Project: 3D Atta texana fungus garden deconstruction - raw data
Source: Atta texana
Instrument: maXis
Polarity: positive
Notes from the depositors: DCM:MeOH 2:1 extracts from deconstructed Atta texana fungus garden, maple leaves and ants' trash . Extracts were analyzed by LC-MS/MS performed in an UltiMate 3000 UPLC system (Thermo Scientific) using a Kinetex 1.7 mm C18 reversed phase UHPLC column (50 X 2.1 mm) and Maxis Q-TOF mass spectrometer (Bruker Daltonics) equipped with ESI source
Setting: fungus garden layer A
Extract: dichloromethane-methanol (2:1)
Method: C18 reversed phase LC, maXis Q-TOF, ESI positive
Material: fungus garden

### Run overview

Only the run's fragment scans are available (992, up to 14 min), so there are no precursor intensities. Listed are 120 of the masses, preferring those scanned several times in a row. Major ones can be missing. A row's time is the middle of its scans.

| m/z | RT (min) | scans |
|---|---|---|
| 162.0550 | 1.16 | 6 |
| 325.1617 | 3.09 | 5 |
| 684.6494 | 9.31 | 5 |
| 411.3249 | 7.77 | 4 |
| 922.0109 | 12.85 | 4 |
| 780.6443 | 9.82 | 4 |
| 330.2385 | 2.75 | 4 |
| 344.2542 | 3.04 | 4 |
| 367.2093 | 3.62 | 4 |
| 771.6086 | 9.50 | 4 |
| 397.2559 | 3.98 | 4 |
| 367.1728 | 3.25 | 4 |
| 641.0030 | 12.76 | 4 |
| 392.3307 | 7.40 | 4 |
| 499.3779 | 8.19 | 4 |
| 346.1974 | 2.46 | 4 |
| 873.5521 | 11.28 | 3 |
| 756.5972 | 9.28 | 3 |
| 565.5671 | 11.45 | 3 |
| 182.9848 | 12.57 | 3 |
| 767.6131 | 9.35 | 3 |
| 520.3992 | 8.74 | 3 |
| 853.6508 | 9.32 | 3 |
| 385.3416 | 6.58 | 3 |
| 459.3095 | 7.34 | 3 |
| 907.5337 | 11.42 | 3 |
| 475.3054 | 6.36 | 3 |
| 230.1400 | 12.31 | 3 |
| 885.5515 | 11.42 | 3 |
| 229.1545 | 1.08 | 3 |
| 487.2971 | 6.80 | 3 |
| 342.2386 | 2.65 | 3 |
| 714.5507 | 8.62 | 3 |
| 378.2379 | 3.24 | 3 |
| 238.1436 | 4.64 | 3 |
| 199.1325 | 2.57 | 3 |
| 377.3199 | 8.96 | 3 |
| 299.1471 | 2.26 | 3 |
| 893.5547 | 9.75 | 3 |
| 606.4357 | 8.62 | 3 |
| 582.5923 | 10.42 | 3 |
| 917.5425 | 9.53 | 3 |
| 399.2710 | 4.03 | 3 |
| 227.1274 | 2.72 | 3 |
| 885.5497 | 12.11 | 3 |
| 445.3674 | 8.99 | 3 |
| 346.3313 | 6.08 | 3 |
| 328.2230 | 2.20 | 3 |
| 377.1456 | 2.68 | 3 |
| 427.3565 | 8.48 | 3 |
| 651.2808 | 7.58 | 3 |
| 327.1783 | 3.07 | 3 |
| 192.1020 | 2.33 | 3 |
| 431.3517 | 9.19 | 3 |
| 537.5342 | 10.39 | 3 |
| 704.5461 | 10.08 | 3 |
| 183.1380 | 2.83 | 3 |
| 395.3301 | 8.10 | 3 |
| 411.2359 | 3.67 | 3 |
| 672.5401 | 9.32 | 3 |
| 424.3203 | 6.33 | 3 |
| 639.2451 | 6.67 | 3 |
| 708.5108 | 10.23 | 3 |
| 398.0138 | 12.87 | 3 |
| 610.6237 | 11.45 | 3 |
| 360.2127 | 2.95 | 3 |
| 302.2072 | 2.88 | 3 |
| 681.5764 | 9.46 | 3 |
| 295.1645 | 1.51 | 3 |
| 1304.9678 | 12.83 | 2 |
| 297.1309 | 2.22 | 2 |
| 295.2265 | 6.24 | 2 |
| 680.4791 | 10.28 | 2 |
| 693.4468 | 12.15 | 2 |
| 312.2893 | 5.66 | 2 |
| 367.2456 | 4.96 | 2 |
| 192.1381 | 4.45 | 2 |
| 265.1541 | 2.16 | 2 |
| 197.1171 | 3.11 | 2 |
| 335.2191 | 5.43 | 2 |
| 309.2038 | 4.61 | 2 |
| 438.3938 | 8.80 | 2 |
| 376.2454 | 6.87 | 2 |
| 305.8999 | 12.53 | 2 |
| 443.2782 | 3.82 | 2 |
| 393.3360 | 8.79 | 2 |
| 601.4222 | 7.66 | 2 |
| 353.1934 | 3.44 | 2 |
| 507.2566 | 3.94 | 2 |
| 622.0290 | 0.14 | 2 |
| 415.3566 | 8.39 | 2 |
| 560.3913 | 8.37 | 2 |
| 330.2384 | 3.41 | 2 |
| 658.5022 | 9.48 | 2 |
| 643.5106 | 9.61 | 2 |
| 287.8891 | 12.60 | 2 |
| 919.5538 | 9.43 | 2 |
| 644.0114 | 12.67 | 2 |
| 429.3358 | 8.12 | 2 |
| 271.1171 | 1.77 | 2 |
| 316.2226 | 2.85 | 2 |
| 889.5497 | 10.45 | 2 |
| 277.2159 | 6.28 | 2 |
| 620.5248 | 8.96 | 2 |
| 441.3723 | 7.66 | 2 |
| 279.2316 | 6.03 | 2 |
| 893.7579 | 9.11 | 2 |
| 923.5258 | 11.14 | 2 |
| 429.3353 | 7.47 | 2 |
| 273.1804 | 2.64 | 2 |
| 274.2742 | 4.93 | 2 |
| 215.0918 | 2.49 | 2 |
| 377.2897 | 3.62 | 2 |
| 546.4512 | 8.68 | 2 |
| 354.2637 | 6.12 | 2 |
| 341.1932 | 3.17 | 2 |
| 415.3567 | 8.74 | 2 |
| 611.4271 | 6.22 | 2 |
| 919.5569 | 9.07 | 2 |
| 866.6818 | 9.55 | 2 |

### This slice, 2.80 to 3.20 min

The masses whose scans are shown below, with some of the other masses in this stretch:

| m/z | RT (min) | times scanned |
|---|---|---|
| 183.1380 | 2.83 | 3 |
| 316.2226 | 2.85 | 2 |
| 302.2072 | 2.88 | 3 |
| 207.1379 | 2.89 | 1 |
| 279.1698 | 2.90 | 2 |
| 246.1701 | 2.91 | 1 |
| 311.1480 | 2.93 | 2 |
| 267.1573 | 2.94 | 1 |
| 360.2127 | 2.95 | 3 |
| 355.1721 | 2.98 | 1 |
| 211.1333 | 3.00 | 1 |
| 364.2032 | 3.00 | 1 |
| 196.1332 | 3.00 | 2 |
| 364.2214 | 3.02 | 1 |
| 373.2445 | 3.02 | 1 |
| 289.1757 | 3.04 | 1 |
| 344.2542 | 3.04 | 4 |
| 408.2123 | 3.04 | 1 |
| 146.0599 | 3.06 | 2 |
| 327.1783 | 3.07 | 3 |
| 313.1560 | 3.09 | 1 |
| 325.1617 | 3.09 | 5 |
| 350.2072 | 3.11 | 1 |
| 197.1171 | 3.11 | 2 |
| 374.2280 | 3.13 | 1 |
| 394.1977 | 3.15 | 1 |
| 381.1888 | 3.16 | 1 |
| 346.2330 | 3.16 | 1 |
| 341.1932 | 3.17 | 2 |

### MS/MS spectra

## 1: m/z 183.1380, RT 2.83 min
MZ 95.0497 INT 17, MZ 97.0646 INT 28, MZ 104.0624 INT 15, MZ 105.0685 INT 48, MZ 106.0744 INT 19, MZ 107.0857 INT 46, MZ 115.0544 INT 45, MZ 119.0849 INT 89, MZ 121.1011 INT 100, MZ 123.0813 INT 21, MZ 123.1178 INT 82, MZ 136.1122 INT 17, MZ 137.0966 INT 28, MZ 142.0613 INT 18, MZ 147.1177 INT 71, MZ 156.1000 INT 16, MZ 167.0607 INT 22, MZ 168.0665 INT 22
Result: Likely formula C11H18O2 ([M+H]+, ion C11H19O2+). Class: Lactones.
Structure candidates for C11H18O2 [M+H]+, most likely first:
- 6-(3-hexenyl)tetrahydro-2H-pyran-2-one, CCC=CCCC1CCCC(=O)O1: 0.25
- 4,7-dimethyl-3,4,4a,5,6,7,8,8a-octahydrochromen-2-one, CC1CCC2C(C)CC(=O)OC2C1: 0.17
- CC1CCC2OC(=O)CC2C(C)C1: 0.06
- other: 0.52
Fragment ions:
- 147.1177 C11H15+ (loss of 2 H2O)
- 137.0966 C9H13O+ (loss of C2H6O)
- 123.1178 C9H15+ (loss of C2H4O2)
- 123.0813 C8H11O+ (loss of C3H8O)
- 121.1011 C9H13+ (loss of C2H6O2)
- 119.0849 C9H11+
- 107.0857 C8H11+ (loss of C3H8O2)
- 104.0624 C8H8+•
- 97.0646 C6H9O+ (loss of C5H10O)
- 95.0497 C6H7O+ (loss of C5H12O)

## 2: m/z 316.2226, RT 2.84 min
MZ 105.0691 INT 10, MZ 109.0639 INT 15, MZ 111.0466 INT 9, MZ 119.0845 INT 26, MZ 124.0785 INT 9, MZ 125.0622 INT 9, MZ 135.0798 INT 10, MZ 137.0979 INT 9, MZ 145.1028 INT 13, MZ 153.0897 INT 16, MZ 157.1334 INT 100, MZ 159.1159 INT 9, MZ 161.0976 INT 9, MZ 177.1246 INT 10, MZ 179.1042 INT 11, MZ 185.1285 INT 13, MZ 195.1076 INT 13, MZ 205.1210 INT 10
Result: Likely formula C15H29N3O4 ([M+H]+, ion C15H30N3O4+). A better scan would help confirm this.
Structure candidates for C15H29N3O4 [M+H]+, most likely first:
- Leu-Ala-Leu, CC(C)CC(N)C(=O)NC(C)C(=O)NC(CC(C)C)C(=O)O: 0.15
- Ala-Leu-Leu, CC(C)CC(NC(=O)C(CC(C)C)NC(=O)C(C)N)C(=O)O: 0.09
- Ala-Ile-Ile, CCC(C)C(NC(=O)C(NC(=O)C(C)N)C(C)CC)C(=O)O: 0.08
- Ala-Leu-Ile, CCC(C)C(NC(=O)C(CC(C)C)NC(=O)C(C)N)C(=O)O: 0.07
- Ala-Ile-Leu, CCC(C)C(NC(=O)C(C)N)C(=O)NC(CC(C)C)C(=O)O: 0.04
- other: 0.57
Fragment ions:
- 185.1285 C9H17N2O2+
- 159.1159 C12H15+
- 157.1334 C8H17N2O+
- 153.0897 C7H11N3O+•
- 135.0798 C9H11O+
- 109.0639 C7H9O+
- 105.0691 C8H9+

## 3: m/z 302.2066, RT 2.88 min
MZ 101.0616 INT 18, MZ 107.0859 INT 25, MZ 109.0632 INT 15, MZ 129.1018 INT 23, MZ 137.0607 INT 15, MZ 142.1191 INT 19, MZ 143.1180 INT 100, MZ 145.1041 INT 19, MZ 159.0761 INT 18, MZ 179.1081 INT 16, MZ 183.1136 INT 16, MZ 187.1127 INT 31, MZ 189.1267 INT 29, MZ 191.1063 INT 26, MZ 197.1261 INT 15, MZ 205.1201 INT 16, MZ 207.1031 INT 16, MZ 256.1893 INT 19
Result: Best ion formula, uncertain: C14H28N3O4+. A better scan would help confirm this.
Structure candidates for C14H27N3O4 [M+H]+, most likely first:
- Gly-Ile-Ile, CCC(C)C(NC(=O)C(NC(=O)CN)C(C)CC)C(=O)O: 0.11
- Gly-Leu-Ile, CCC(C)C(NC(=O)C(CC(C)C)NC(=O)CN)C(=O)O: 0.07
- Gly-Ile-Leu, CCC(C)C(NC(=O)CN)C(=O)NC(CC(C)C)C(=O)O: 0.06
- other: 0.76
Fragment ions:
- 205.1201 C11H15N3O+•
- 191.1063 C12H15O2+
- 189.1267 C13H17O+
- 183.1136 C9H15N2O2+
- 159.0761 C6H11N2O3+
- 143.1180 C7H15N2O+
- 129.1018 C6H13N2O+
- 109.0632 C5H7N3+•
- 107.0859 C8H11+

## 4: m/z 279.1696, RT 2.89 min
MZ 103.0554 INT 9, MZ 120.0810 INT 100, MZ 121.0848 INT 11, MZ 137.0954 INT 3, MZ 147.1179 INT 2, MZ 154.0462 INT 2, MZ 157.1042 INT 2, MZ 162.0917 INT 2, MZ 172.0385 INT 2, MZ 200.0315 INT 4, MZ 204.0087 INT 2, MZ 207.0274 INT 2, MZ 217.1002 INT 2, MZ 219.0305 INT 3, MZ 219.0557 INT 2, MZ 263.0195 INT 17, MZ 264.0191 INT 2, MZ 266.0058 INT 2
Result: [M+H]+ of C15H22N2O3; a weak lead is H-Phe-Leu-OH, CC(C)CC(NC(=O)C(N)Cc1ccccc1)C(=O)O or something close to it. Class: Carboxylic acids and derivatives. A better scan would help confirm this.
Fragment ions:
- 120.0810 C8H10N+

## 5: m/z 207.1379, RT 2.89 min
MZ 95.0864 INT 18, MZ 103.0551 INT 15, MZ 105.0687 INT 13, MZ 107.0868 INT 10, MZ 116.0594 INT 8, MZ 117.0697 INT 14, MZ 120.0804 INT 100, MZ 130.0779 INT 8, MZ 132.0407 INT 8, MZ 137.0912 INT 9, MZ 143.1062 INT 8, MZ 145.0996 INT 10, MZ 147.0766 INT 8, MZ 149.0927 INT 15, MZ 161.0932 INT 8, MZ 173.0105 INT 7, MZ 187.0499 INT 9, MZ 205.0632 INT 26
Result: Low-mass fragments fit 117.0697 C9H9+, 103.0551 C8H7+. Formula: undetermined. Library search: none.

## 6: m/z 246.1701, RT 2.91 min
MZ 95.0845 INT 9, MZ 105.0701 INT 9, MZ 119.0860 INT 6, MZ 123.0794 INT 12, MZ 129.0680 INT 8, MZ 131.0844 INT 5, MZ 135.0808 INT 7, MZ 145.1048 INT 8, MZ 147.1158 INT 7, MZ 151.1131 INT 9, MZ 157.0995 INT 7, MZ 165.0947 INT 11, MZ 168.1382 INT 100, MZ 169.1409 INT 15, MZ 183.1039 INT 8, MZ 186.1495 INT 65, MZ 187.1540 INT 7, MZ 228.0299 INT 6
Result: Ion formula C12H24NO4+; adduct and structure open.
Fragment ions:
- 186.1495 C10H20NO2+ (loss of C2H4O2)
- 168.1382 C10H18NO+ (loss of C2H6O3)
- 147.1158 C11H15+
- 135.0808 C9H11O+
- 119.0860 C9H11+
- 105.0701 C8H9+
- 95.0845 C7H11+

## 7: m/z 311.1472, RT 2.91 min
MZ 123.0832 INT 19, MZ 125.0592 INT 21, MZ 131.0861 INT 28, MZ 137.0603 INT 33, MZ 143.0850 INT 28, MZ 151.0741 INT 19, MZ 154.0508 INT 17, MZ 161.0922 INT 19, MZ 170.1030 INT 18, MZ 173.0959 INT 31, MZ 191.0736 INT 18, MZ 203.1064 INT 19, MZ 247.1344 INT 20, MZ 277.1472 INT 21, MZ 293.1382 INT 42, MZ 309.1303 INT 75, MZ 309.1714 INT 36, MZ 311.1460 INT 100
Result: Losses from the precursor: H2O to 293.1382. Low-mass fragments fit 170.1030 C6H12N5O+, 161.0922 C6H13N2O3+, 143.0850 C11H11+, 131.0861 C10H11+. Formula: undetermined. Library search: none.

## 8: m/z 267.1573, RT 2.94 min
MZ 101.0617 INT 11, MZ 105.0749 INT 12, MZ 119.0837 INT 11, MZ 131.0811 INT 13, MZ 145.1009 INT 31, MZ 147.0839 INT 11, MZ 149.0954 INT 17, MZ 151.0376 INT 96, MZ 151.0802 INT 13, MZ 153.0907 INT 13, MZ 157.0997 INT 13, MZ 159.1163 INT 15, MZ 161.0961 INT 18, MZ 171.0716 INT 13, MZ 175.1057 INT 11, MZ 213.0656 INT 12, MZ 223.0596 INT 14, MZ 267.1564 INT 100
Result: Low-mass fragments fit 159.1163 C12H15+, 145.1009 C11H13+, 131.0811 C5H11N2O2+. Formula: undetermined. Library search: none.

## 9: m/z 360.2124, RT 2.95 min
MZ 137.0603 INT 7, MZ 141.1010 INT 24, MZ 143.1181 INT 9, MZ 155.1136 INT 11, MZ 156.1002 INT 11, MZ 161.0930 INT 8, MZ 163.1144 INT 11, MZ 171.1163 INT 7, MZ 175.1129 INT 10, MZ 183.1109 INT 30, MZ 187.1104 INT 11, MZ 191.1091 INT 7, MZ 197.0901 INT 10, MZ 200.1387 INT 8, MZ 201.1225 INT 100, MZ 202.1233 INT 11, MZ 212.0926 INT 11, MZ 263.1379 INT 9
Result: Best ion formula, uncertain: C16H30N3O6+. A better scan would help confirm this.
Fragment ions:
- 263.1379 C14H19N2O3+
- 212.0926 C10H14NO4+
- 201.1225 C9H17N2O3+
- 200.1387 C9H18N3O2+
- 187.1104 C11H13N3+•
- 171.1163 C13H15+
- 161.0930 C6H13N2O3+
- 143.1181 C7H15N2O+
- 137.0603 C8H9O2+

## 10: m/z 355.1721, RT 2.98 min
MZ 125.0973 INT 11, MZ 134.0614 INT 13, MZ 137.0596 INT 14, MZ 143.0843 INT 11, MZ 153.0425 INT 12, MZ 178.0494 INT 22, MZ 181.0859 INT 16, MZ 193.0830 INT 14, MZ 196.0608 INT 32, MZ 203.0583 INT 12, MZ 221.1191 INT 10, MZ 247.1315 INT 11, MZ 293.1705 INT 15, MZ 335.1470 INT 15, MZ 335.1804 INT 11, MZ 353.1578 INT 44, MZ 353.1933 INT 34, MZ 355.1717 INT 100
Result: Formula: undetermined. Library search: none.

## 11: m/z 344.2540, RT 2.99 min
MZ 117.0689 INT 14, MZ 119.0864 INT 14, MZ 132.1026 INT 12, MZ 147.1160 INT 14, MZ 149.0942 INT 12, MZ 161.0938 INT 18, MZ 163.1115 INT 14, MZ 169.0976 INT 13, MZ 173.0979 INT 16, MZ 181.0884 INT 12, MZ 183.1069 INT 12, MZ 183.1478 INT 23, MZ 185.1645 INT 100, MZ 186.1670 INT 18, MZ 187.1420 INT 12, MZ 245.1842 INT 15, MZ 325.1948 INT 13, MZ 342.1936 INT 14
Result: Ion formula C17H34N3O4+; adduct and structure open. A better scan would help confirm this.
Fragment ions:
- 185.1645 C10H21N2O+
- 181.0884 C13H11N+•
- 169.0976 C8H13N2O2+
- 163.1115 C11H15O+
- 161.0938 C9H11N3+•
- 149.0942 C8H11N3+•
- 147.1160 C11H15+
- 132.1026 C6H14NO2+
- 119.0864 C9H11+
- 117.0689 C9H9+

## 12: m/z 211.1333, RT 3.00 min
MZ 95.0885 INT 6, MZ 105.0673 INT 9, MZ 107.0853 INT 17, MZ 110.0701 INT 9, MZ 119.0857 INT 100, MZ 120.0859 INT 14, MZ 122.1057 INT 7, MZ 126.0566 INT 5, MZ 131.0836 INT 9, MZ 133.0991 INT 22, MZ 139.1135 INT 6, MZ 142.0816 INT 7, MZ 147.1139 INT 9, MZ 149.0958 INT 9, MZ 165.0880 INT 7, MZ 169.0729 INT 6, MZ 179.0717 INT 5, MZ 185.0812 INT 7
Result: Best ion formula, uncertain: C12H19O3+.
Fragment ions:
- 149.0958 C10H13O+ (loss of C2H6O2)
- 119.0857 C9H11+ (loss of C3H8O3)
- 107.0853 C8H11+

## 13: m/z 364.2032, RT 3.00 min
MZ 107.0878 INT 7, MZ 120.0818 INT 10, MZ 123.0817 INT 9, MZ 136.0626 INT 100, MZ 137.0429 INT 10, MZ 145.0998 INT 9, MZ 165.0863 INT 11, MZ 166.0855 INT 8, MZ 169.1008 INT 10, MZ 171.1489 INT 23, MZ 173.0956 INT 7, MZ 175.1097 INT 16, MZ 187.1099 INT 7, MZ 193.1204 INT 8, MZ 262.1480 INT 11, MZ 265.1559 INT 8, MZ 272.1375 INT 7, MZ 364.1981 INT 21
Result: Low-mass fragments fit 169.1008 C13H13+. Formula: undetermined. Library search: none.

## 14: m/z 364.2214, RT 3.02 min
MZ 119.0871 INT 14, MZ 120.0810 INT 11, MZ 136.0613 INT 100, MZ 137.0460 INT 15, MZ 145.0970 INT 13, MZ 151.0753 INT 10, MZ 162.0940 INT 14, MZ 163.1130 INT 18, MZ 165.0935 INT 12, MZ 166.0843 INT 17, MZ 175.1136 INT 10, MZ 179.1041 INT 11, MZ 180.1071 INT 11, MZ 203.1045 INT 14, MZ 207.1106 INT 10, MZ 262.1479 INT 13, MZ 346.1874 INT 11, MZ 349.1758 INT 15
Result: Low-mass fragments fit 145.0970 C6H13N2O2+, 120.0810 C8H10N+. Formula: undetermined. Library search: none.

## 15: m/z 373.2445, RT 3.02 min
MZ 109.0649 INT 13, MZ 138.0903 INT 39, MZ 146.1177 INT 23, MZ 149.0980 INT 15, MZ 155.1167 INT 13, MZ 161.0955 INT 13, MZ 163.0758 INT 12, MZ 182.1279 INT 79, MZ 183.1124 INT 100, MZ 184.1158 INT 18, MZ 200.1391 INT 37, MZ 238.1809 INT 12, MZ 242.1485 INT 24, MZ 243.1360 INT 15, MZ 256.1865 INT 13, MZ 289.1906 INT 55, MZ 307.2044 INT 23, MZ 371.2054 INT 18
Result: Low-mass fragments fit 146.1177 C7H16NO2+, 109.0649 C7H9O+. Formula candidates: C17H33N4O5+, score 0.12. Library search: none.

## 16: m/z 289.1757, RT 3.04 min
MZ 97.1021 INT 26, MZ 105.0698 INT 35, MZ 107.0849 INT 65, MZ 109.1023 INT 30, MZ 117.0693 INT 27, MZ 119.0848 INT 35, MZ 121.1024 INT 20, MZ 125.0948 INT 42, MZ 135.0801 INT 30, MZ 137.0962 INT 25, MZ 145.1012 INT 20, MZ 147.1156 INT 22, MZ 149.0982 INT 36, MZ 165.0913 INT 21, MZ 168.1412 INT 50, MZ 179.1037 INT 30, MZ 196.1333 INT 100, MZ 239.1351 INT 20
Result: Best ion formula, uncertain: C13H25N2O5+. This spectrum alone may not be enough to confirm it.
Fragment ions:
- 196.1333 C11H18NO2+ (loss of C2H7NO3)
- 165.0913 C10H13O2+
- 145.1012 C11H13+
- 137.0962 C9H13O+
- 135.0801 C9H11O+
- 119.0848 C9H11+
- 117.0693 C9H9+
- 107.0849 C8H11+
- 105.0698 C8H9+
- 97.1021 C7H13+

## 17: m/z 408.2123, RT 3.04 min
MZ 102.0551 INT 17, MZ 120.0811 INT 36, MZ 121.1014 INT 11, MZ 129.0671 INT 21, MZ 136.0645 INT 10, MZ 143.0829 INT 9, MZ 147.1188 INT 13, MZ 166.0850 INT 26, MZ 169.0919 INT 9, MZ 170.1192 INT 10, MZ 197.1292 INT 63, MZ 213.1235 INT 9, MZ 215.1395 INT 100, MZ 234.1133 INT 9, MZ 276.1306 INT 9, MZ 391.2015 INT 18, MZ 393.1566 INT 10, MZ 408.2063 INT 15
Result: Likely formula C20H29N3O6 ([M+H]+, ion C20H30N3O6+).
Structure candidates for C20H29N3O6 [M+H]+, most likely first:
- Glu-Ile-Phe, CCC(C)C(NC(=O)C(N)CCC(=O)O)C(=O)NC(Cc1ccccc1)C(=O)O: 0.14
- Glu-Leu-Phe, CC(C)CC(NC(=O)C(N)CCC(=O)O)C(=O)NC(Cc1ccccc1)C(=O)O: 0.09
- CC(C)C(NC(=O)C(N)CCCC(=O)O)C(=O)NC(Cc1ccccc1)C(=O)O (in silico): 0.03
- other: 0.74
Fragment ions:
- 234.1133 C13H16NO3+
- 215.1395 C10H19N2O3+
- 213.1235 C10H17N2O3+
- 197.1292 C10H17N2O2+
- 121.1014 C9H13+
- 120.0811 C8H10N+
- 102.0551 C4H8NO2+

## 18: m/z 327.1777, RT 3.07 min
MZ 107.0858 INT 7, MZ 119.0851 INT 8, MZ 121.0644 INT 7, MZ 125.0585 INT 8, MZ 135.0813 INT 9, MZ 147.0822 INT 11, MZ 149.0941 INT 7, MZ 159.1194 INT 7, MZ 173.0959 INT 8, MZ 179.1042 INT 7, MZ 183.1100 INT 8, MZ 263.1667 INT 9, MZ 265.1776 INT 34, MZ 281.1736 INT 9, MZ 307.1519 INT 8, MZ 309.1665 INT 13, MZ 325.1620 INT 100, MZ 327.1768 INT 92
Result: Best ion formula, uncertain: C15H28NaO6+.

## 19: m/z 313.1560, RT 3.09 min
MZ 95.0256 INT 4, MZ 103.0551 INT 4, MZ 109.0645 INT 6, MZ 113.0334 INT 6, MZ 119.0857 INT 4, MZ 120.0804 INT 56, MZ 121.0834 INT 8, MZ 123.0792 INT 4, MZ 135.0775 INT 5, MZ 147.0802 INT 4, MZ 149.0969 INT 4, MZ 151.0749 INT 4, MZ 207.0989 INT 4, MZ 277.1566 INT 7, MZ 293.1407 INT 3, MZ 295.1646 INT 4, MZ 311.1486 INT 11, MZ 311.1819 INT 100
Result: Best ion formula, uncertain: C18H21N2O3+. A better scan would help confirm this. Some main peaks are unassigned, so the spectrum may be mixed.

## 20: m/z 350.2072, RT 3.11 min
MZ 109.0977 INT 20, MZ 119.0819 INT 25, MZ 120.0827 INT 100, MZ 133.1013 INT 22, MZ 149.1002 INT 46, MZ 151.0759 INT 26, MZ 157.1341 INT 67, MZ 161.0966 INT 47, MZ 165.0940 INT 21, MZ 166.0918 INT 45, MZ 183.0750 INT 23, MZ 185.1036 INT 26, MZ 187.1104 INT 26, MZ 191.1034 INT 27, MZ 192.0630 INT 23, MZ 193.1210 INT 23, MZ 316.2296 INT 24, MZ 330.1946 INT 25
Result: Best ion formula, uncertain: C18H28N3O4+.

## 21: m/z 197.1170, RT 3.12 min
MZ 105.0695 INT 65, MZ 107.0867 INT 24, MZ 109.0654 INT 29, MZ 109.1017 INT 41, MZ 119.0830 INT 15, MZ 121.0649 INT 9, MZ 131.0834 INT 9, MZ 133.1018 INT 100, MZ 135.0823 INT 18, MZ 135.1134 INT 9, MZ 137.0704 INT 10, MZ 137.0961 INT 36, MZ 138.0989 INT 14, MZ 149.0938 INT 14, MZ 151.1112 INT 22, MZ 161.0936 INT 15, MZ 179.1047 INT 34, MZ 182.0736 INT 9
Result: Ion formula C11H17O3+; adduct and structure open. May be an in-source fragment.
Fragment ions:
- 151.1112 C10H15O+ (loss of CH2O2)
- 137.0961 C9H13O+ (loss of C2H4O2)
- 133.1018 C10H13+ (loss of CH2O2 + H2O)
- 121.0649 C8H9O+ (loss of C3H8O2)
- 109.1017 C8H13+ (loss of C3H4O3)
- 109.0654 C7H9O+ (loss of C4H8O2)
- 105.0695 C8H9+ (loss of C3H8O3)

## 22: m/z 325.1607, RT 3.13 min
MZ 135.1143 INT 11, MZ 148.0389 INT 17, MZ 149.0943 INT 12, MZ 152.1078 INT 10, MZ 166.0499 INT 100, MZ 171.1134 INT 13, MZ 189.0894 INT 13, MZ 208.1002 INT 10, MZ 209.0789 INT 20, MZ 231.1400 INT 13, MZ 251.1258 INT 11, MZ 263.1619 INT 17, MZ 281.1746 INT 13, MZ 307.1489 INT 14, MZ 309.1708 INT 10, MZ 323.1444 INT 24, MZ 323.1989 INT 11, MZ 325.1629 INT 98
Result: Best ion formula, uncertain: C15H26NaO6+. A better scan would help confirm this.

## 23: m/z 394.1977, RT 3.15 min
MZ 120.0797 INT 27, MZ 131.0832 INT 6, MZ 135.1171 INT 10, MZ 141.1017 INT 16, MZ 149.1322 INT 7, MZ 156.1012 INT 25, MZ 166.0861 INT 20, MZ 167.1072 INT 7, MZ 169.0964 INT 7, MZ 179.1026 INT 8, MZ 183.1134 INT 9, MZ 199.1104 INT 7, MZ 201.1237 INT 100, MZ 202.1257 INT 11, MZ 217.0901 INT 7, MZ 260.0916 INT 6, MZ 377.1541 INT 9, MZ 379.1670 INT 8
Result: [M+H]+ of C19H27N3O6; a weak lead is Glu-Val-Phe, CC(C)C(NC(=O)C(N)CCC(=O)O)C(=O)NC(Cc1ccccc1)C(=O)O or something close to it.
Fragment ions:
- 260.0916 C14H14NO4+
- 201.1237 C9H17N2O3+
- 183.1134 C9H15N2O2+
- 179.1026 C6H15N2O4+
- 169.0964 C8H13N2O2+
- 167.1072 C10H15O2+
- 166.0861 C9H12NO2+
- 156.1012 C8H14NO2+
- 149.1322 C11H17+
- 141.1017 C7H13N2O+
- 135.1171 C10H15+

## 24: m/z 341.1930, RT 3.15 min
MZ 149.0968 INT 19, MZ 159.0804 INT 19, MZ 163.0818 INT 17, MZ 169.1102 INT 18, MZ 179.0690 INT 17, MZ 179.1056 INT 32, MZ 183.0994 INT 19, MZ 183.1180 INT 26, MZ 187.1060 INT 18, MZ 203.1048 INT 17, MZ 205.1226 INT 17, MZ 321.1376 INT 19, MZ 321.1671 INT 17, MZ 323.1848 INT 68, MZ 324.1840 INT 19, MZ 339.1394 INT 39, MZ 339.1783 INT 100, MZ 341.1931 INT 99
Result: Low-mass fragments fit 149.0968 C10H13O+. Formula: undetermined. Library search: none.

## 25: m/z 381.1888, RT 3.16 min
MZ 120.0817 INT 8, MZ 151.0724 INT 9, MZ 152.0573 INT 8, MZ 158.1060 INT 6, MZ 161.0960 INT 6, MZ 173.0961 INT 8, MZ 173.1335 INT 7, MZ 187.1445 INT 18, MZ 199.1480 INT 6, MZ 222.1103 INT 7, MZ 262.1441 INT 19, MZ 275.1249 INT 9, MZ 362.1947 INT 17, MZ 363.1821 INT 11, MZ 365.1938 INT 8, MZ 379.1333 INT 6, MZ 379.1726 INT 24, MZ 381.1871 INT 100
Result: Formula: undetermined. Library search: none.

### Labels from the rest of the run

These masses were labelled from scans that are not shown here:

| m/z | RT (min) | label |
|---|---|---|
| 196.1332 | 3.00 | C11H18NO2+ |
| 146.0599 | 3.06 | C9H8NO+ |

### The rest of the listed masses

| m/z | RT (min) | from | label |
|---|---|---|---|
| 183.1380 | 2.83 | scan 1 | probably C11H18O2 [M+H]+ |
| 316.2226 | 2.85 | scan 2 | probably C15H29N3O4 [M+H]+ |
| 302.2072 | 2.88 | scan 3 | tentatively C14H28N3O4+ |
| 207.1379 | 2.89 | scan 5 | not assigned |
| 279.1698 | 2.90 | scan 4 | tentatively H-Phe-Leu-OH or an isomer, C15H22N2O3 [M+H]+ |
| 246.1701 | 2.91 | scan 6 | C12H24NO4+ |
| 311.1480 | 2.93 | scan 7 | not assigned |
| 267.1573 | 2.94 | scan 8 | not assigned |
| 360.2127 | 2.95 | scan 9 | tentatively C16H30N3O6+ |
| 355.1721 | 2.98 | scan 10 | not assigned |
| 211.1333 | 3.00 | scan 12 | tentatively C12H19O3+ |
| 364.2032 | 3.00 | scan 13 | not assigned |
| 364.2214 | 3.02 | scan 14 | not assigned |
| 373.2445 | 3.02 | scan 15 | not assigned |
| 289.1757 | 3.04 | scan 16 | tentatively C13H25N2O5+ |
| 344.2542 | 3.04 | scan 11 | probably C17H34N3O4+ |
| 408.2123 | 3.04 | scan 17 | probably C20H29N3O6 [M+H]+ |
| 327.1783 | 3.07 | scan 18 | tentatively C15H28NaO6+ |
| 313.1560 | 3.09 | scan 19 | tentatively C18H21N2O3+ (the spectrum may be mixed) |
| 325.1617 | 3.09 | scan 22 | tentatively C15H26NaO6+ |
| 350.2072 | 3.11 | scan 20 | tentatively C18H28N3O4+ |
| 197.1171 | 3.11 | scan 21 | C11H17O3+ |
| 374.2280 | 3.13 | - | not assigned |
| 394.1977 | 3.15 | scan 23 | tentatively Glu-Val-Phe or an isomer, C19H27N3O6 [M+H]+ |
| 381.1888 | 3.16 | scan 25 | not assigned |
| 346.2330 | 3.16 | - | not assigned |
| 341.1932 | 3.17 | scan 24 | not assigned |